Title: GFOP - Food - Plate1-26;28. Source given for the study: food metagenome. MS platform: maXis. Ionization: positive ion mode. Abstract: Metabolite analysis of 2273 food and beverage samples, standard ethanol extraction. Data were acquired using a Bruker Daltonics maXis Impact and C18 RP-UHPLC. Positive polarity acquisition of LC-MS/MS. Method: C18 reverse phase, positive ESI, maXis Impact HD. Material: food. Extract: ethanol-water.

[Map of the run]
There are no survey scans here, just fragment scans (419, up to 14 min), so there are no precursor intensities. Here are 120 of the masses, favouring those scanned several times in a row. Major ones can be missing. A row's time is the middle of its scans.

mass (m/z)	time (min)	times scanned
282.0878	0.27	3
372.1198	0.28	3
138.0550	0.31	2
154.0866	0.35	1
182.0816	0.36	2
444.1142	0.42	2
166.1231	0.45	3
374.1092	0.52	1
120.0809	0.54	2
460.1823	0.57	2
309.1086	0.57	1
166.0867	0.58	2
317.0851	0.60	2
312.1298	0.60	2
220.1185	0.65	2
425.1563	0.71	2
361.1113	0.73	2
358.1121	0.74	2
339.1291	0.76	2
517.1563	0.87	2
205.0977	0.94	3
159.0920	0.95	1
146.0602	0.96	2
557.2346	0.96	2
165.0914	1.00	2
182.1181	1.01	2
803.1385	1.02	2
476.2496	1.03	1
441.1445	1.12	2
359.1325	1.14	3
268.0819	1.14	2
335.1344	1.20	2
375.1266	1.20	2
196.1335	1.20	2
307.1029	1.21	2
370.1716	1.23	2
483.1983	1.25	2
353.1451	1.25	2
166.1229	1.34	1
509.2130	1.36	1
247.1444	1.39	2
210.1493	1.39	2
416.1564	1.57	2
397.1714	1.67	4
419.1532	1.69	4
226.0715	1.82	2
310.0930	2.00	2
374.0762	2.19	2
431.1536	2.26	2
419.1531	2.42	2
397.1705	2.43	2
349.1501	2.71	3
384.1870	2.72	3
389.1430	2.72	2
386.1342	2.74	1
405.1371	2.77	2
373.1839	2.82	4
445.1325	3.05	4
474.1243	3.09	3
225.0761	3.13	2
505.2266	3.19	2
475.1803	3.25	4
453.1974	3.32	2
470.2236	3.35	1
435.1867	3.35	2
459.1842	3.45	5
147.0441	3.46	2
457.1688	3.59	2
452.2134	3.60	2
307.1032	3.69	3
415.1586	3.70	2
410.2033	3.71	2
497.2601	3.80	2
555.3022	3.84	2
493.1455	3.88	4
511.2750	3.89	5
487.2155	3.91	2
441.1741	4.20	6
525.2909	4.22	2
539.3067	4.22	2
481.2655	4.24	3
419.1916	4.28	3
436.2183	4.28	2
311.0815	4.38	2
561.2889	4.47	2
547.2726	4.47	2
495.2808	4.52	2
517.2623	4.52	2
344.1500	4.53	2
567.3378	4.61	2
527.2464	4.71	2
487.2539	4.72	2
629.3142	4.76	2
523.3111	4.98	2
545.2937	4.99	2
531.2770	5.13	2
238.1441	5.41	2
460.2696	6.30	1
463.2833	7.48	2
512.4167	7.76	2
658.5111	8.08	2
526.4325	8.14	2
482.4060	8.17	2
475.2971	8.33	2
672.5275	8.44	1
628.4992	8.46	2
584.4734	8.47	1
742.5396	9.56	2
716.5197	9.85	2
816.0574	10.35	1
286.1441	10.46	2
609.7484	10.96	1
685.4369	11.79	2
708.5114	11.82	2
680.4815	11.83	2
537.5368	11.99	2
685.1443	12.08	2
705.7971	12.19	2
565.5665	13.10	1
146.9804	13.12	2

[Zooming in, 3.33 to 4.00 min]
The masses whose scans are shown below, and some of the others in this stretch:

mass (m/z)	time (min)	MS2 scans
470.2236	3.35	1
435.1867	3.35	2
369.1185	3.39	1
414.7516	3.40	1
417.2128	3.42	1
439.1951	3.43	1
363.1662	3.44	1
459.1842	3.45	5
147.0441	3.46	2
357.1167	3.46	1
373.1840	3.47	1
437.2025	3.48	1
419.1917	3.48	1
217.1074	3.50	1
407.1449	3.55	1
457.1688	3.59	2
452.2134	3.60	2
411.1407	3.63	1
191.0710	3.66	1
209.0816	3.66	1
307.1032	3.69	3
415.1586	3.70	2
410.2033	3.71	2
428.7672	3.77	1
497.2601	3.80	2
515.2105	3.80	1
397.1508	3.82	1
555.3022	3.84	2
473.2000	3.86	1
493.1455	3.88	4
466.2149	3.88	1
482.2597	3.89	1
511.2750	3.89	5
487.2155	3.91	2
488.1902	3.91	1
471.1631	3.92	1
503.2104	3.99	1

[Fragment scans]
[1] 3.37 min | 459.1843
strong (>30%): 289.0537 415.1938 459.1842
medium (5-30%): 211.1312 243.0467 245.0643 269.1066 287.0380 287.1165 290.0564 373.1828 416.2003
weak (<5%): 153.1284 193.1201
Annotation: Ion C19H32NaO11+, likely [M+Na]+ of C19H32O11; structure open.
Fragment ions:
  193.1201 C10H18NaO2+
  211.1312 C10H20NaO3+
  245.0643 C8H14NaO7+
  287.0380 C9H12NaO9+ (loss of C10H20O2)
  289.0537 C9H14NaO9+ (loss of C10H18O2)
  373.1828 C16H30NaO8+ (loss of C3H2O3)
  415.1938 C18H32NaO9+ (loss of CO2)
  459.1842 C19H32NaO11+ precursor

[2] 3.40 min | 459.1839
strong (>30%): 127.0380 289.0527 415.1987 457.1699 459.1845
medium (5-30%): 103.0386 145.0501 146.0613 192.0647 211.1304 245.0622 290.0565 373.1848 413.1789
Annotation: The ion is C19H32NaO11+. A better scan would help confirm this.

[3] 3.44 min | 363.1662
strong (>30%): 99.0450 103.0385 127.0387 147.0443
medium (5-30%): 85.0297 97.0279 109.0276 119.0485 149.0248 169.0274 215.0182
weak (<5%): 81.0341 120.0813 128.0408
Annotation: The ion is C16H27O9+.
Fragment ions:
  81.0341 C5H5O+
  97.0279 C5H5O2+
  99.0450 C5H7O2+
  103.0385 C4H7O3+
  109.0276 C6H5O2+
  119.0485 C8H7O+
  127.0387 C6H7O3+
  147.0443 C9H7O2+

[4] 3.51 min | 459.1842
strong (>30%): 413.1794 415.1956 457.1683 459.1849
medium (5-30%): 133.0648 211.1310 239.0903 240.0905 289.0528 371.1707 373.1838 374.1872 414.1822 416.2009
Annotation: Ion C19H32NaO11+, likely [M+Na]+ of C19H32O11; structure open.
Fragment ions:
  133.0648 C9H9O+
  211.1310 C10H20NaO3+
  289.0528 C9H14NaO9+ (loss of C10H18O2)
  371.1707 C18H27O8+
  373.1838 C16H30NaO8+ (loss of C3H2O3)
  413.1794 C18H30NaO9+ (loss of CH2O2)
  415.1956 C18H32NaO9+ (loss of CO2)
  459.1849 C19H32NaO11+ precursor

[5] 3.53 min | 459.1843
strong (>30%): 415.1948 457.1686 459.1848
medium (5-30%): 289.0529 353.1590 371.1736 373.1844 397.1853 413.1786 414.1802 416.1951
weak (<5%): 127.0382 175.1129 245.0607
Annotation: Best ion formula, uncertain: C19H32NaO11+. A better scan would help confirm this.

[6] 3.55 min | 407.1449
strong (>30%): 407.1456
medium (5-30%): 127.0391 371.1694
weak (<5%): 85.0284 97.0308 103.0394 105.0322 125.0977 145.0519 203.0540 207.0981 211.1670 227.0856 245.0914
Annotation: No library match. No confident formula. Mass differences fit C6H10O5 to 245.0914. Small ions: 127.0391 C6H7O3+, 103.0394 C4H7O3+, 85.0284 C4H5O2+.

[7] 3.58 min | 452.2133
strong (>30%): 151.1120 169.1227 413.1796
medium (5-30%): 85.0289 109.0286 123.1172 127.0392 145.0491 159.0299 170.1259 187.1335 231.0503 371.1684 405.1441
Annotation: Ion C19H34NO11+, likely [M+NH4]+ of C19H30O11; structure open.
Fragment ions:
  85.0289 C4H5O2+
  109.0286 C6H5O2+
  123.1172 C9H15+
  127.0392 C6H7O3+
  145.0491 C6H9O4+
  151.1120 C10H15O+
  159.0299 C6H7O5+
  169.1227 C10H17O2+
  187.1335 C10H19O3+
  231.0503 C9H11O7+

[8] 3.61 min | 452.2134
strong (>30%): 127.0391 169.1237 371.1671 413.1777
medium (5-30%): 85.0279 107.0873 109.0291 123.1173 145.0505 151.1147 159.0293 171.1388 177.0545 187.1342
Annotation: Ion C19H34NO11+, likely [M+NH4]+ of C19H30O11; structure open.

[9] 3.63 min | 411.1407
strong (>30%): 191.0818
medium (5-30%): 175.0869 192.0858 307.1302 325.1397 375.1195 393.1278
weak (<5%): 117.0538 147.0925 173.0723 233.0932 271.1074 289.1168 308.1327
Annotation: Ion C18H23N2O9+, likely [M+H]+ of C18H22N2O9; structure open.
Chance of each structure for C18H22N2O9 [M+H]+:
  Cc1cc2[nH]c(=O)c(=O)n(CC(O)C(O)C(O)COC(=O)CC(=O)O)c2cc1C (in silico): 19%
  none of these: 81%
Fragment ions:
  175.0869 C10H11N2O+
  191.0818 C10H11N2O2+
  307.1302 C15H19N2O5+ (loss of C3H4O4)
  325.1397 C15H21N2O6+ (loss of C3H2O3)
  375.1195 C18H19N2O7+ (loss of 2 H2O)

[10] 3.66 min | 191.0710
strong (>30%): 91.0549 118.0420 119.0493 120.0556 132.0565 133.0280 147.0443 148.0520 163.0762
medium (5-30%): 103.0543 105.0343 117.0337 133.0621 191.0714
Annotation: The ion is C11H11O3+.
Fragment ions:
  91.0549 C7H7+ (loss of C4H4O3)
  103.0543 C8H7+ (loss of C3H4O3)
  105.0343 C7H5O+ (loss of C4H6O2)
  117.0337 C8H5O+ (loss of C3H6O2)
  118.0420 C8H6O+•
  119.0493 C8H7O+ (loss of C3H4O2)
  132.0565 C9H8O+•
  133.0280 C8H5O2+ (loss of C3H6O)
  147.0443 C9H7O2+ (loss of C2H4O)
  148.0520 C9H8O2+•
  163.0762 C10H11O2+ (loss of CO)
  191.0714 C11H11O3+ precursor

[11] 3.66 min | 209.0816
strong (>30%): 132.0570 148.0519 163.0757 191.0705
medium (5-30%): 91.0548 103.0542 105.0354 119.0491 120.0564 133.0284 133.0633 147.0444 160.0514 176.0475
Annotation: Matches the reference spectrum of 3,4-Dimethoxycinnamic acid. Formula C11H12O4, ion [M+H]+, structure COc1ccc(C=CC(=O)O)cc1OC.
Fragment ions:
  91.0548 C7H7+ benzyl/tropylium
  103.0542 C8H7+ (loss of C3H6O4)
  119.0491 C8H7O+ (loss of C3H6O3)
  120.0564 C8H8O+•
  132.0570 C9H8O+•
  133.0284 C8H5O2+ (loss of C3H8O2)
  147.0444 C9H7O2+ coumaroyl acylium
  148.0519 C9H8O2+•
  160.0514 C10H8O2+•
  163.0757 C10H11O2+ (loss of CH2O2)
  191.0705 C11H11O3+ (loss of H2O)

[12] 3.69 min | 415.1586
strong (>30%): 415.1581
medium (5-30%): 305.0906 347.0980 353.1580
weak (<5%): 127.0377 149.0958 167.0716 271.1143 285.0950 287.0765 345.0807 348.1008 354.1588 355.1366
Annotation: Ion C17H28NaO10+, likely [M+Na]+ of C17H28O10; structure open.

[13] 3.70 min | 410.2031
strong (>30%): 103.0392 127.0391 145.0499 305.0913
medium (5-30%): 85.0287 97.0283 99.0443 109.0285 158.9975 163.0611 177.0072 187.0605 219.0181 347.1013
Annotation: Comes out with scan 12, and the two masses fit one molecule, C17H28O10, as [M+Na]+ there and [M+NH4]+ here. So this ion is probably C17H32NO10+.
Chance of each structure for C17H28O10 [M+NH4]+:
  C=C(C)CCOC1OC(COC(=O)CC(C)(O)CC(=O)O)C(O)C(O)C1O (in silico): 17%
  none of these: 83%
Fragment ions:
  85.0287 C4H5O2+
  97.0283 C5H5O2+
  99.0443 C5H7O2+
  103.0392 C4H7O3+
  109.0285 C6H5O2+
  127.0391 C6H7O3+
  145.0499 C6H9O4+
  163.0611 C6H11O5+
  187.0605 C8H11O5+

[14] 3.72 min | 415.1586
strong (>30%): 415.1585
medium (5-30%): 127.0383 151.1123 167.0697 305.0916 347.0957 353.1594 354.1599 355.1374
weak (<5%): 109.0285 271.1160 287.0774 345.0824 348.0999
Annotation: Ion C17H28NaO10+, likely [M+Na]+ of C17H28O10; structure open. A better scan would help confirm this.
Chance of each structure for C17H28O10 [M+Na]+:
  C=CC(C)(C)OC1OC(COC(=O)CC(C)(O)CC(=O)O)C(O)C(O)C1O (in silico): 11%
  CC(C)=CCOC1OC(COC(=O)CC(C)(O)CC(=O)O)C(O)C(O)C1O (in silico): 3%
  none of these: 86%
Fragment ions:
  109.0285 C6H5O2+
  127.0383 C6H7O3+
  151.1123 C10H15O+
  167.0697 C9H11O3+
  271.1160 C11H20NaO6+ (loss of C6H8O4)
  287.0774 C12H15O8+
  347.0957 C12H20NaO10+ (loss of C5H8)
  355.1374 C15H24NaO8+ (loss of C2H4O2)
  415.1585 C17H28NaO10+ precursor

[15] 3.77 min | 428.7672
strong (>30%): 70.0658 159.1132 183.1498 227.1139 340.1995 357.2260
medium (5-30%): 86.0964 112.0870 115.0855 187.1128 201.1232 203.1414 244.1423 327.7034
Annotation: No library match. No confident formula. Small ions: 159.1132 C7H15N2O2+, 112.0870 C5H10N3+, 86.0964 C5H12N+. Commonly read as 86.0964 (leucine or isoleucine immonium), though other structures fit.

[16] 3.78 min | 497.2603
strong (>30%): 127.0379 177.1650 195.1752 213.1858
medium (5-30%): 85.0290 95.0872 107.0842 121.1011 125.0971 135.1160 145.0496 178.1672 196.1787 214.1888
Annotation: Best ion formula, uncertain: C22H41O12+.

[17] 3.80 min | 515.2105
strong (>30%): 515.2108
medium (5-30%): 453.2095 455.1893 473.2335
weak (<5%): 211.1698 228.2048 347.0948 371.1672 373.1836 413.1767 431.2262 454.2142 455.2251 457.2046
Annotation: Best ion formula, uncertain: C22H36NaO12+.
Fragment ions:
  211.1698 C13H23O2+
  347.0948 C12H20NaO10+ (loss of C10H16O2)
  371.1672 C16H28NaO8+ (loss of C6H8O4)
  373.1836 C16H30NaO8+ (loss of C6H6O4)
  431.2262 C19H36NaO9+ (loss of C3O3)
  453.2095 C21H34NaO9+ (loss of CH2O3)
  455.1893 C20H32NaO10+ (loss of C2H4O2)
  457.2046 C20H34NaO10+ (loss of C2H2O2)
  515.2108 C22H36NaO12+ precursor

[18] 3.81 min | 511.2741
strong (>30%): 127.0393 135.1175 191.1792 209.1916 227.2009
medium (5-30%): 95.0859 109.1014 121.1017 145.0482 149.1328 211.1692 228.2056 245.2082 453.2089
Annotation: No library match. No confident formula. Small ions: 149.1328 C11H17+, 135.1175 C10H15+, 127.0393 C6H7O3+, 121.1017 C9H13+, 109.1014 C8H13+, 95.0859 C7H11+.

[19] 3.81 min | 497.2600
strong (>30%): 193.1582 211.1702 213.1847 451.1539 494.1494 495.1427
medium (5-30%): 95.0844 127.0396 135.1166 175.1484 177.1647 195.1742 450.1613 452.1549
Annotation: Best ion formula, uncertain: C22H41O12+. A better scan would help confirm this.

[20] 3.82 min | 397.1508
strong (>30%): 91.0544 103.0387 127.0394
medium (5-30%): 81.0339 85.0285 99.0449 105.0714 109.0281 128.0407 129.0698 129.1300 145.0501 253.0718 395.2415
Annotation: The ion is C19H25O9+.
Fragment ions:
  81.0339 C5H5O+
  85.0285 C4H5O2+
  91.0544 C7H7+
  99.0449 C5H7O2+
  103.0387 C4H7O3+
  109.0281 C6H5O2+
  127.0394 C6H7O3+
  129.0698 C10H9+
  145.0501 C6H9O4+
  253.0718 C12H13O6+ (loss of C7H12O3)

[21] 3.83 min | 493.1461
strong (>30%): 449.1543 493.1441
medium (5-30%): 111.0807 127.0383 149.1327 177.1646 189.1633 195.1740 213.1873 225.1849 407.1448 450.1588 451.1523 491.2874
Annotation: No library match. No confident formula. Mass differences fit C3H2O3 to 407.1448. Small ions: 149.1327 C11H17+, 111.0807 C7H11O+.

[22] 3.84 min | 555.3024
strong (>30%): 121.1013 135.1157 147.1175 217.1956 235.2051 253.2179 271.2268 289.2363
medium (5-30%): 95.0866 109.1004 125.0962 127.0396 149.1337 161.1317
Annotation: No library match. No confident formula. Small ions: 147.1175 C11H15+, 125.0962 C8H13O+, 121.1013 C9H13+.

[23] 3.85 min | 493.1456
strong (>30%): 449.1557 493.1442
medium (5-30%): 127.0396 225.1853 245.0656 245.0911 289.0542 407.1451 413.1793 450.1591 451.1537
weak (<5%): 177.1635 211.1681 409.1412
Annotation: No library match. No confident formula. Mass differences fit CO2 to 449.1557, C3H2O3 to 407.1451. Small ions: 127.0396 C6H7O3+.

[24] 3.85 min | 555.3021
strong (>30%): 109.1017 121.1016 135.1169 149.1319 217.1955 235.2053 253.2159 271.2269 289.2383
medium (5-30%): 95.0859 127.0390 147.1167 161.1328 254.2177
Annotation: Ion C25H47O13+, likely [M+H]+ of C25H46O13; structure open.
Fragment ions:
  95.0859 C7H11+
  109.1017 C8H13+
  121.1016 C9H13+
  127.0390 C6H7O3+
  135.1169 C10H15+
  147.1167 C11H15+
  149.1319 C11H17+
  161.1328 C12H17+
  217.1955 C16H25+
  235.2053 C16H27O+
  253.2159 C16H29O2+
  271.2269 C16H31O3+
  289.2383 C16H33O4+

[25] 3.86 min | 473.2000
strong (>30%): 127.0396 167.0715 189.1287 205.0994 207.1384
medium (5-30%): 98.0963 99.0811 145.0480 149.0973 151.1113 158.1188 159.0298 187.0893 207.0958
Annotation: Ion C20H34NaO11+, likely [M+Na]+ of C20H34O11; structure open. A better scan would help confirm this.
Fragment ions:
  99.0811 C6H11O+
  127.0396 C6H7O3+
  145.0480 C4H10NaO4+
  151.1113 C10H15O+
  159.0298 C6H7O5+
  167.0715 C9H11O3+
  207.1384 C13H19O2+

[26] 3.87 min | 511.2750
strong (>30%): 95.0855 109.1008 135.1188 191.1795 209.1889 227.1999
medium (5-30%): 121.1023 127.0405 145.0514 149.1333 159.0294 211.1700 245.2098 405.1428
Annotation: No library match. No confident formula. Small ions: 159.0294 C6H7O5+, 145.0514 C7H5N4+, 109.1008 C8H13+, 95.0855 C7H11+.

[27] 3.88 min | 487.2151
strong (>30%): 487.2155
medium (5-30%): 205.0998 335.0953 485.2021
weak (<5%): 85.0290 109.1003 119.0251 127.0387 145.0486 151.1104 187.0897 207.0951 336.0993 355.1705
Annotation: Best ion formula, uncertain: C21H36NaO11+. A better scan would help confirm this.

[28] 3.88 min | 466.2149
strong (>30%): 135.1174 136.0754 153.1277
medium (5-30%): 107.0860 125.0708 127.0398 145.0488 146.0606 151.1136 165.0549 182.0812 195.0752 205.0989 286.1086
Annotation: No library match. Candidate ion formulas, none certain: C24H33N3NaO3S+ 0.09. Small ions: 153.1277 C10H17O+, 136.0754 C8H10NO+, 135.1174 C10H15+, 125.0708 C6H9N2O+, 107.0860 C8H11+. Commonly read as 136.0754 (tyrosine immonium), though other structures fit.

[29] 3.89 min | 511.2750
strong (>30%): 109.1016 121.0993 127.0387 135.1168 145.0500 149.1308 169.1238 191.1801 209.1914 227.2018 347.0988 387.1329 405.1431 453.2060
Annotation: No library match. No confident formula. Small ions: 145.0500 C6H9O4+, 135.1168 C10H15+, 127.0387 C6H7O3+, 109.1016 C8H13+.

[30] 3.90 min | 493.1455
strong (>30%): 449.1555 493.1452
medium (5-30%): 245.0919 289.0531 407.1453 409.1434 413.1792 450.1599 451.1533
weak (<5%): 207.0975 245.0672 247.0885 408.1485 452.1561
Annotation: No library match. No confident formula. Mass differences fit CO2 to 449.1555, C3H2O3 to 407.1453.

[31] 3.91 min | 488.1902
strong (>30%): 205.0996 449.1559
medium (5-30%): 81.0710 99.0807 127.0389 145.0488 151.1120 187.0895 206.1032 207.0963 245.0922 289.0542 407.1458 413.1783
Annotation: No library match. No confident formula. Small ions: 151.1120 C10H15O+, 127.0389 C6H7O3+, 99.0807 C6H11O+.

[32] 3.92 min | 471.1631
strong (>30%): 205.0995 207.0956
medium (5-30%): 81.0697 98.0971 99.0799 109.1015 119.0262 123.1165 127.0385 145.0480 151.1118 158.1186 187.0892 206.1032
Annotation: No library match. No confident formula. Small ions: 151.1118 C10H15O+, 123.1165 C9H15+, 109.1015 C8H13+, 81.0697 C6H9+.

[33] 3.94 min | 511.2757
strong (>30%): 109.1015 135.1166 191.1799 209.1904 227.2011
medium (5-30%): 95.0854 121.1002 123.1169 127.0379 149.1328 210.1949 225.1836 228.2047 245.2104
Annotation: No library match. No confident formula. Small ions: 149.1328 C11H17+, 135.1166 C10H15+, 123.1169 C9H15+, 109.1015 C8H13+, 95.0854 C7H11+.

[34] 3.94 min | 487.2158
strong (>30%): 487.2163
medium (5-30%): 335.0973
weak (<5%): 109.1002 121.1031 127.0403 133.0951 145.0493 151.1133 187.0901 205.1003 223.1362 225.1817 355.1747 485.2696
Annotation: The ion is C21H36NaO11+. A better scan would help confirm this.

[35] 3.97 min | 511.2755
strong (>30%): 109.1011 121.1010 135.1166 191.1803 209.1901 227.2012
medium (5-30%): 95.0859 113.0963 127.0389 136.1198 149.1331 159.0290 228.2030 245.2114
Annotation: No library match. No confident formula. Small ions: 159.0290 C6H7O5+, 149.1331 C11H17+, 135.1166 C10H15+, 127.0389 C6H7O3+, 121.1010 C9H13+, 113.0963 C7H13O+, 109.1011 C8H13+, 95.0859 C7H11+.

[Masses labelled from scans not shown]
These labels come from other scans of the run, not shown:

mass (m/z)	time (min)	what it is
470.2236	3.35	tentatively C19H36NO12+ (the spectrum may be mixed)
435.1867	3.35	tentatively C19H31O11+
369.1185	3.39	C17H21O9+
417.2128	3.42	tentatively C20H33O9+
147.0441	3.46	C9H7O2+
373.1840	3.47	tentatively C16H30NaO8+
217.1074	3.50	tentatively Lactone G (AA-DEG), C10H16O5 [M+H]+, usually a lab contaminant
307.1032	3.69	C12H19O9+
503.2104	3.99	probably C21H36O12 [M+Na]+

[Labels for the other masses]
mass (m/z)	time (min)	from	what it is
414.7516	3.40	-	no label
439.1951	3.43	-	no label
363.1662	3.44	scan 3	C16H27O9+
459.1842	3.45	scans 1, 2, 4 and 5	probably C19H32O11 [M+Na]+
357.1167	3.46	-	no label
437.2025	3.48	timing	probably [M+H]+ of the molecule that gives 459.1842 (C19H32O11)
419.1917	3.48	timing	probably [M+H-H2O]+ of the molecule that gives 459.1842 (C19H32O11)
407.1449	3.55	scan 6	no label
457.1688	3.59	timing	probably [M+Na]+ of the molecule that gives 452.2134 (C19H30O11)
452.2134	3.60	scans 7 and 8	probably C19H30O11 [M+NH4]+
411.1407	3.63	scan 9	probably C18H22N2O9 [M+H]+
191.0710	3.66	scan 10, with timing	probably [M+H-H2O]+ of the molecule that gives 209.0816 (putatively 3,4-Dimethoxycinnamic acid)
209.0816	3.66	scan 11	putatively 3,4-Dimethoxycinnamic acid, C11H12O4 [M+H]+
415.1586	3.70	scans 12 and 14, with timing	probably [M+Na]+ of the molecule that gives 410.2033 (C17H28O10)
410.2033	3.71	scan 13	probably C17H28O10 [M+NH4]+
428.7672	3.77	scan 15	no label
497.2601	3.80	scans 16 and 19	tentatively C22H41O12+
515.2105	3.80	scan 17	tentatively C22H36NaO12+
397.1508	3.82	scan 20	C19H25O9+
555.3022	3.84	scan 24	probably C25H46O13 [M+H]+
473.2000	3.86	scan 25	probably C20H34O11 [M+Na]+
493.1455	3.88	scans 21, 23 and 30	no label
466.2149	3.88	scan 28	no label
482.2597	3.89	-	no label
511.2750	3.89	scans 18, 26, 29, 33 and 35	no label
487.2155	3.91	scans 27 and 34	tentatively C21H36NaO11+
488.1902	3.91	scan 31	no label
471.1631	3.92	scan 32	no label

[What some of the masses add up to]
- At 3.45 min, 3 masses probably come from one molecule, C19H32O11: 459.1842 [M+Na]+, 437.2025 [M+H]+ and 419.1917 [M+H-H2O]+.
- At 3.60 min, 2 masses probably come from one molecule, C19H30O11: 452.2134 [M+NH4]+ and 457.1688 [M+Na]+.
- At 3.66 min, 2 masses probably come from one molecule, putatively 3,4-Dimethoxycinnamic acid (C11H12O4): 209.0816 [M+H]+ and 191.0710 [M+H-H2O]+.
- At 3.71 min, 2 masses probably come from one molecule, C17H28O10: 410.2033 [M+NH4]+ and 415.1586 [M+Na]+.